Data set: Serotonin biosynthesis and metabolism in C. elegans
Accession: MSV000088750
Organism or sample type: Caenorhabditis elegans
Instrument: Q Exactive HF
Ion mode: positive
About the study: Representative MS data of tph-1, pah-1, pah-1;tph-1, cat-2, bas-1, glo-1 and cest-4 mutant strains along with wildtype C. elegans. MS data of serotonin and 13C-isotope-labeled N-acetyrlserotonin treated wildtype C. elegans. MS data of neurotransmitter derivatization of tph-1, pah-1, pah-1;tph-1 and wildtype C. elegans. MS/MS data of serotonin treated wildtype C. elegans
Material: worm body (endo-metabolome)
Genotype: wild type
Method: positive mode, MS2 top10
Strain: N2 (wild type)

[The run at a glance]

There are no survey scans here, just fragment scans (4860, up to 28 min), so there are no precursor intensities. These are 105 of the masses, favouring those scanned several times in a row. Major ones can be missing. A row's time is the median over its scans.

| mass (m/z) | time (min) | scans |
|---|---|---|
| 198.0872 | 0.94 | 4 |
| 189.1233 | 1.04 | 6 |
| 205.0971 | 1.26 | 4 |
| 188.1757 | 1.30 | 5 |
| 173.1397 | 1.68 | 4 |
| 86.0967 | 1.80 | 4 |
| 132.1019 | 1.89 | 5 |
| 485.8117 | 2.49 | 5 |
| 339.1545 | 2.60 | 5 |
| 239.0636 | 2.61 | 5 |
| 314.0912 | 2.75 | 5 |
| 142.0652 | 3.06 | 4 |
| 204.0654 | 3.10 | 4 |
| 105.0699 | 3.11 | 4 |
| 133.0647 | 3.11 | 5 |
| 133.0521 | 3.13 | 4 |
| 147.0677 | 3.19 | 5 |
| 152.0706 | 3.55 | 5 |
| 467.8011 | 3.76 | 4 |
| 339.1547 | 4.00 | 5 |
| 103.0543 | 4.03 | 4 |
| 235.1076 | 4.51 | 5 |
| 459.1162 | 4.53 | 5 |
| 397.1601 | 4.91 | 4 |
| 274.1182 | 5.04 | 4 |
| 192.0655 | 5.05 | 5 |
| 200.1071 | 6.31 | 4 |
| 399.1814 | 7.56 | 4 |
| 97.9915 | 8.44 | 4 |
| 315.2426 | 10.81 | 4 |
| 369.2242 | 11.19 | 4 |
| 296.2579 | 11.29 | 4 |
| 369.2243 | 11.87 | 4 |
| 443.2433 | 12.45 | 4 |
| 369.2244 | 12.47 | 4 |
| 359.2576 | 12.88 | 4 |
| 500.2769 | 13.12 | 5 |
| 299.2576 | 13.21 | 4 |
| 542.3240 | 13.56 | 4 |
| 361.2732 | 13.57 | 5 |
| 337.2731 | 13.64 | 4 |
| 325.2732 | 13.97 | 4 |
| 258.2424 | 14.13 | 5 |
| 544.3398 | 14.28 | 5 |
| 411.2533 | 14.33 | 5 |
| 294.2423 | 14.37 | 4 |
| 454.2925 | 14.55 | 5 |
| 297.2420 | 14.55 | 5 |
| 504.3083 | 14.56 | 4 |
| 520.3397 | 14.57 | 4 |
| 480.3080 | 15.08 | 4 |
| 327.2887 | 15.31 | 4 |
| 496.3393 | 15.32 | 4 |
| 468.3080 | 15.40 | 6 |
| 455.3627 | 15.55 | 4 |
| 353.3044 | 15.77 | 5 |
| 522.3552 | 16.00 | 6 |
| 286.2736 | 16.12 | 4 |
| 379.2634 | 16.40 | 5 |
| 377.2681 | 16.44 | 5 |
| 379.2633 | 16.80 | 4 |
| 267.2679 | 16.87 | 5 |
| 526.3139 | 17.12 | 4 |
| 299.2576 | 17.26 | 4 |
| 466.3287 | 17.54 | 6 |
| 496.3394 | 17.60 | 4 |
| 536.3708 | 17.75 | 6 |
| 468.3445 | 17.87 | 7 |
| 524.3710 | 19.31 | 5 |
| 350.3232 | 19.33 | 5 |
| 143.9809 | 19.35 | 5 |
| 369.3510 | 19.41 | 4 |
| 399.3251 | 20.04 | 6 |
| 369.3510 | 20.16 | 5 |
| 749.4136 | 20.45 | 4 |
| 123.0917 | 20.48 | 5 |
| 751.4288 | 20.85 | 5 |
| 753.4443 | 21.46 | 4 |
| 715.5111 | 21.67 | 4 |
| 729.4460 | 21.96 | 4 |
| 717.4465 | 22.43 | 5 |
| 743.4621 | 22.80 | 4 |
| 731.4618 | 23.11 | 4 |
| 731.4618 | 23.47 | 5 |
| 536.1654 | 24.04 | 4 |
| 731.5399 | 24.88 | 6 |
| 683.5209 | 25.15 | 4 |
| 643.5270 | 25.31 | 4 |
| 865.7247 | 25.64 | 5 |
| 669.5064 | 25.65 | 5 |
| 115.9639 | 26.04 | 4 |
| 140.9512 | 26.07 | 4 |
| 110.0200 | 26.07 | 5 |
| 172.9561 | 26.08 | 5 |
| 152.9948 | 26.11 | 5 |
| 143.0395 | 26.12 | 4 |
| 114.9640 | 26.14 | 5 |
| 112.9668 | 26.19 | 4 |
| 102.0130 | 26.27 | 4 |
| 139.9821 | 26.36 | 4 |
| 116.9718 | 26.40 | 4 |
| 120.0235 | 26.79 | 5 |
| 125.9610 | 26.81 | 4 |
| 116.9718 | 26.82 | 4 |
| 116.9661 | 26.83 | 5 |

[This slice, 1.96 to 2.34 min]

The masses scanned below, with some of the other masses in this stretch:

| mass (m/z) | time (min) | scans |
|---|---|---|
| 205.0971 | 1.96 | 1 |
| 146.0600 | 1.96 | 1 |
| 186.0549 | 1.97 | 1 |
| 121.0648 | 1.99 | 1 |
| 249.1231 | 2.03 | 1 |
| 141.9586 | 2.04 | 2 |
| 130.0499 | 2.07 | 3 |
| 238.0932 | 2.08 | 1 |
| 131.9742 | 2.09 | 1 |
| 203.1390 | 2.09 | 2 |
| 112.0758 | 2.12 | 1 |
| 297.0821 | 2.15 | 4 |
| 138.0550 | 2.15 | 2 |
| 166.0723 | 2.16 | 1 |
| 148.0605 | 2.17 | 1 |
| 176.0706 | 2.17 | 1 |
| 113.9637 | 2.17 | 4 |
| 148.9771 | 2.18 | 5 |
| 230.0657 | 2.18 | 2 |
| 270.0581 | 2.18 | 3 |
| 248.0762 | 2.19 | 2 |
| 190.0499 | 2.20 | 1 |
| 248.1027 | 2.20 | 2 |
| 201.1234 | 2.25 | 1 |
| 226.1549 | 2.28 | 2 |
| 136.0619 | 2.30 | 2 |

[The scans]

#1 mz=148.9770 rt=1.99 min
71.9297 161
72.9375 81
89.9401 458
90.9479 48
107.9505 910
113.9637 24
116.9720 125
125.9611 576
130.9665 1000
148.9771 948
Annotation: Likely inorganic or metal-containing ion.

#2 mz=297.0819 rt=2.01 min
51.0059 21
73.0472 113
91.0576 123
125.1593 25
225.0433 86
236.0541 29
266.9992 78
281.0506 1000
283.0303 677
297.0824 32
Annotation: Reads as iron adduct ion (FeC10H25O4S+).

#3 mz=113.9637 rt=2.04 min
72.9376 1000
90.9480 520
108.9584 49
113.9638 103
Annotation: Reads as iron adduct ion (FeC2H4NO+).

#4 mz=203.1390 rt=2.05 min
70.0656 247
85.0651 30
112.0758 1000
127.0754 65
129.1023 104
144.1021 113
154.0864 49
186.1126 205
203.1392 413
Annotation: Ion formula C9H19N2O3+; adduct and structure open. Class: Carboxylic acids and derivatives.
Peak formulas, by exact mass:
  70.0656 = C4H8N+ (loss of C5H11NO3)
  112.0758 = C6H10NO+ (loss of C3H9NO2)
  127.0754 = C7H11O2+ (loss of C2H8N2O)
  129.1023 = C6H13N2O+ (loss of C3H6O2)
  144.1021 = C7H14NO2+ (loss of C2H5NO)
  154.0864 = C8H12NO2+
  186.1126 = C9H16NO3+ (loss of NH3)
  203.1392 = precursor

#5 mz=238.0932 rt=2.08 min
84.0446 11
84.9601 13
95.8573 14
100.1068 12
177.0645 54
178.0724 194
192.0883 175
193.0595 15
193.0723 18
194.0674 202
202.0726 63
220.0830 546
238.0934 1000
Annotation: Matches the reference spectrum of Biopterin. Formula C9H11N5O3, ion [M+H]+, structure CC(O)C(O)c1cnc2[nH]c(N)nc(=O)c2n1. Class: Pteridines and derivatives.
Peak formulas, by exact mass:
  178.0724 = C7H8N5O+ (loss of C2H4O2)
  192.0883 = C8H10N5O+ (loss of CH2O2)
  194.0674 = C7H8N5O2+ (loss of C2H4O)
  202.0726 = C9H8N5O+ (loss of 2 H2O)
  220.0830 = C9H10N5O2+ (loss of H2O)
  238.0934 = precursor

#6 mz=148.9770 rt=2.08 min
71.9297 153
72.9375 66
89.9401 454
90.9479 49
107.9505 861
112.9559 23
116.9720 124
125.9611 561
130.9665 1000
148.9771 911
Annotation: Likely inorganic or metal-containing ion.

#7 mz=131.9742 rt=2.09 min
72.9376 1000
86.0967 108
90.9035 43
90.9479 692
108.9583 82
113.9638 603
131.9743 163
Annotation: Likely inorganic or metal-containing ion.

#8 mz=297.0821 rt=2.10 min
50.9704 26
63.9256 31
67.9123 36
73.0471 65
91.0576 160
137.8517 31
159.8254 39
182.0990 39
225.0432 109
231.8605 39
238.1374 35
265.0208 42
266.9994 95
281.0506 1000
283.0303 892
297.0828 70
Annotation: Reads as iron adduct ion (FeC10H25O4S+).

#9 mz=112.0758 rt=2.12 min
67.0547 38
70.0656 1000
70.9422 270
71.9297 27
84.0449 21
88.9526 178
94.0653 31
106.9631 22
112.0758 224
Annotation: Ion formula C6H10NO+; adduct and structure open.
Ranked candidates for C6H11NO2 [M+H-H2O]+:
  vigabatrin, C=CC(N)CCC(=O)O (17%)
  not listed (83%)
Peak formulas, by exact mass:
  70.0656 = C4H8N+ (loss of C2H2O)
  112.0758 = precursor

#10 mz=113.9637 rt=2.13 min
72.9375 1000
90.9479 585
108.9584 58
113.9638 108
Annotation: Reads as iron adduct ion (FeC2H4NO+).

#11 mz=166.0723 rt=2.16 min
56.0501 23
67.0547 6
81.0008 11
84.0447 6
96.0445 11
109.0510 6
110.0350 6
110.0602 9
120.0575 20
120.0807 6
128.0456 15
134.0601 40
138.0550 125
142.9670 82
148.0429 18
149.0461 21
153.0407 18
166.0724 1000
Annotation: Tentative composition C6H8N5O+. The call may need more than this one scan.

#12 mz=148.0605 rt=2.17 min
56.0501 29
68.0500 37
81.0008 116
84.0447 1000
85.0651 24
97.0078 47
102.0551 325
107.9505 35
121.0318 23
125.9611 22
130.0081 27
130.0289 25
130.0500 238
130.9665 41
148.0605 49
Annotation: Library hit: glutamic acid; C5H9NO4; [M+H]+; NC(CCC(=O)O)C(=O)O. Compound class: Organic acids and derivatives / Carboxylic acids and derivatives.
Peak formulas, by exact mass:
  56.0501 = C3H6N+ (loss of C2H4O4)
  84.0447 = C4H6NO+ (loss of CH2O2 + H2O)
  102.0551 = C4H8NO2+ (loss of CH2O2)
  130.0500 = C5H8NO3+ (loss of H2O)
  148.0605 = precursor

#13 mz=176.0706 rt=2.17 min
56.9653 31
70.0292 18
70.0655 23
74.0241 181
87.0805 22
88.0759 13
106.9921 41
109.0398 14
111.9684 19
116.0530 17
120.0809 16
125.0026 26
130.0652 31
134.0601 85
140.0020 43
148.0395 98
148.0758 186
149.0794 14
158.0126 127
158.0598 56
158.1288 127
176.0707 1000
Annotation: Likely formula C10H9NO2 ([M+H]+, ion C10H10NO2+).
Ranked candidates for C10H9NO2 [M+H]+:
  1-phenylpyrrolidine-2,5-dione, O=C1CCC(=O)N1c1ccccc1 (25%)
  not listed (75%)
Peak formulas, by exact mass:
  70.0292 = C3H4NO+ (loss of C7H6O)
  74.0241 = C2H4NO2+ (loss of C8H6)
  120.0809 = C8H10N+ (loss of C2O2)
  130.0652 = C9H8N+ (loss of CH2O2)
  134.0601 = C8H8NO+ (loss of C2H2O)
  148.0395 = C8H6NO2+ (loss of C2H4)
  148.0758 = C9H10NO+ (loss of CO)
  158.0598 = C10H8NO+ (loss of H2O)
  176.0707 = precursor

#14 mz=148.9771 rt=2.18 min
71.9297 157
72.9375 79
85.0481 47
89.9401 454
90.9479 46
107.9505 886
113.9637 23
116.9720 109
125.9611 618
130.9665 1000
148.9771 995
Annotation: Likely inorganic or metal-containing ion.

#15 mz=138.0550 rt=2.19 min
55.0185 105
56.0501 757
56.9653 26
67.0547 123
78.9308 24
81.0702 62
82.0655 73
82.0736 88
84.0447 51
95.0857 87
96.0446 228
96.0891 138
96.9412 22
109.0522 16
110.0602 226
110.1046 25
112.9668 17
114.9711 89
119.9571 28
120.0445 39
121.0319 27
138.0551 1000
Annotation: Ion formula C7H8NO2+; adduct and structure open. May be an in-source fragment.
Peak formulas, by exact mass:
  55.0185 = C3H3O+ (loss of C4H5NO)
  56.0501 = C3H6N+ (loss of C4H2O2)
  67.0547 = C5H7+ (loss of C2HNO2)
  82.0655 = C5H8N+ (loss of C2O2)
  84.0447 = C4H6NO+ (loss of C3H2O)
  96.0446 = C5H6NO+ (loss of C2H2O)
  110.0602 = C6H8NO+ (loss of CO)
  120.0445 = C7H6NO+ (loss of H2O)
  138.0551 = precursor

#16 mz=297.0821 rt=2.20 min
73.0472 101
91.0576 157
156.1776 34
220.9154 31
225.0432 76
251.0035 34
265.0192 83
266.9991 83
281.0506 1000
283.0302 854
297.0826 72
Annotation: Reads as iron adduct ion (FeC10H25O4S+).

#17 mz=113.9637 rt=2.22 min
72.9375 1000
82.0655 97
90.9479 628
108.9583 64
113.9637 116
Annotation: Reads as iron adduct ion (FeC2H4NO+).

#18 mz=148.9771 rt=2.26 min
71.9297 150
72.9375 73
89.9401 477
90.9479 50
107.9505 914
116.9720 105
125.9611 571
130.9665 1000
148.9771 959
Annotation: Likely inorganic or metal-containing ion.

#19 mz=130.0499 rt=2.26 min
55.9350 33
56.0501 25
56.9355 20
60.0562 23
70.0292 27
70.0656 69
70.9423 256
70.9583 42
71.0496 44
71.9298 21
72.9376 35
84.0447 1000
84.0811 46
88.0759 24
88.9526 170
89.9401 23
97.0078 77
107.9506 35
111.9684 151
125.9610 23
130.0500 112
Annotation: Likely formula C5H7NO3 ([M+H]+, ion C5H8NO3+).
Ranked candidates for C5H7NO3 [M+H]+:
  Pyroglutamic acid, O=C1CCC(C(=O)O)N1 (10%)
  4-Oxoproline, O=C1CNC(C(=O)O)C1 (5%)
  [(2R)-5-oxopyrrolidin-2-yl] formate, O=COC1CCC(=O)N1 (4%)
  not listed (81%)
Peak formulas, by exact mass:
  71.0496 = C4H7O+ (loss of CHNO2)
  84.0447 = C4H6NO+ (loss of CH2O2)
  130.0500 = precursor

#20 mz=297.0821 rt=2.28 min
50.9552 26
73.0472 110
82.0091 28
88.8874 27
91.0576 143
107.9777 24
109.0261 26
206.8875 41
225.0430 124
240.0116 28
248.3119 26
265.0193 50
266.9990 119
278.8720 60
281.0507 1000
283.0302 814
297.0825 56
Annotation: Reads as iron adduct ion (FeC10H25O4S+).

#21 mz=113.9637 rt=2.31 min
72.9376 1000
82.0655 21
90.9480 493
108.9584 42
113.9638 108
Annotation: Reads as iron adduct ion (FeC2H4NO+).

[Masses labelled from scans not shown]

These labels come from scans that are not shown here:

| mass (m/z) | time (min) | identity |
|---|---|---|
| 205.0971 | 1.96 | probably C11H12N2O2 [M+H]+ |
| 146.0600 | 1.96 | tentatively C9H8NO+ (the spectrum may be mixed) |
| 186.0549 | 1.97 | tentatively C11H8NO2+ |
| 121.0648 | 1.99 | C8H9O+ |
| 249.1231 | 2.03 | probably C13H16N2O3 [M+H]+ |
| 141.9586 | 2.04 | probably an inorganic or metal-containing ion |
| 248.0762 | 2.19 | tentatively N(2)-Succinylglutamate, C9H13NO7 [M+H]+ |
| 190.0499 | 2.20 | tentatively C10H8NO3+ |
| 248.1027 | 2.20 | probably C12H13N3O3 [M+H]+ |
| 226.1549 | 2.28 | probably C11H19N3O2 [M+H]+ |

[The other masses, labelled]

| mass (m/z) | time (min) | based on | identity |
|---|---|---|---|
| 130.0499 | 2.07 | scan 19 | probably C5H7NO3 [M+H]+ |
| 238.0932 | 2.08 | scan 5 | putatively Biopterin, C9H11N5O3 [M+H]+ |
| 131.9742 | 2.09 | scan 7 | probably an inorganic or metal-containing ion |
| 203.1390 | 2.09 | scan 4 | C9H19N2O3+ |
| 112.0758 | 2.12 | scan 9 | C6H10NO+ |
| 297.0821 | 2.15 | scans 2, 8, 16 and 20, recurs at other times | probably an iron adduct ion (perhaps background, or a peak's tail) |
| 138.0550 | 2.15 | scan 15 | C7H8NO2+ |
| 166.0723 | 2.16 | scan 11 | tentatively C6H8N5O+ |
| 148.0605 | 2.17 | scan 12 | putatively glutamic acid, C5H9NO4 [M+H]+ |
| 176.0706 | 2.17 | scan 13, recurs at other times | probably C10H9NO2 [M+H]+ (perhaps background, or a peak's tail) |
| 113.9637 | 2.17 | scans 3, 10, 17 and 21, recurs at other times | probably an iron adduct ion (perhaps background, or a peak's tail) |
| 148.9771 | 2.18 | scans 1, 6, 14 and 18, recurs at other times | probably an inorganic or metal-containing ion (perhaps background, or a peak's tail) |
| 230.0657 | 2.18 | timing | probably [M+H-H2O]+ of the molecule that gives 248.0762 (tentatively N(2)-Succinylglutamate) |
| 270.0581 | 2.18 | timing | probably [M+Na]+ of the molecule that gives 248.0762 (tentatively N(2)-Succinylglutamate) |
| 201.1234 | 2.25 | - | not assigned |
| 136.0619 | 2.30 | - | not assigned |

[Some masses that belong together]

- At 2.19 min, 3 masses probably come from one molecule, tentatively N(2)-Succinylglutamate (C9H13NO7): 248.0762 [M+H]+, 270.0581 [M+Na]+ and 230.0657 [M+H-H2O]+.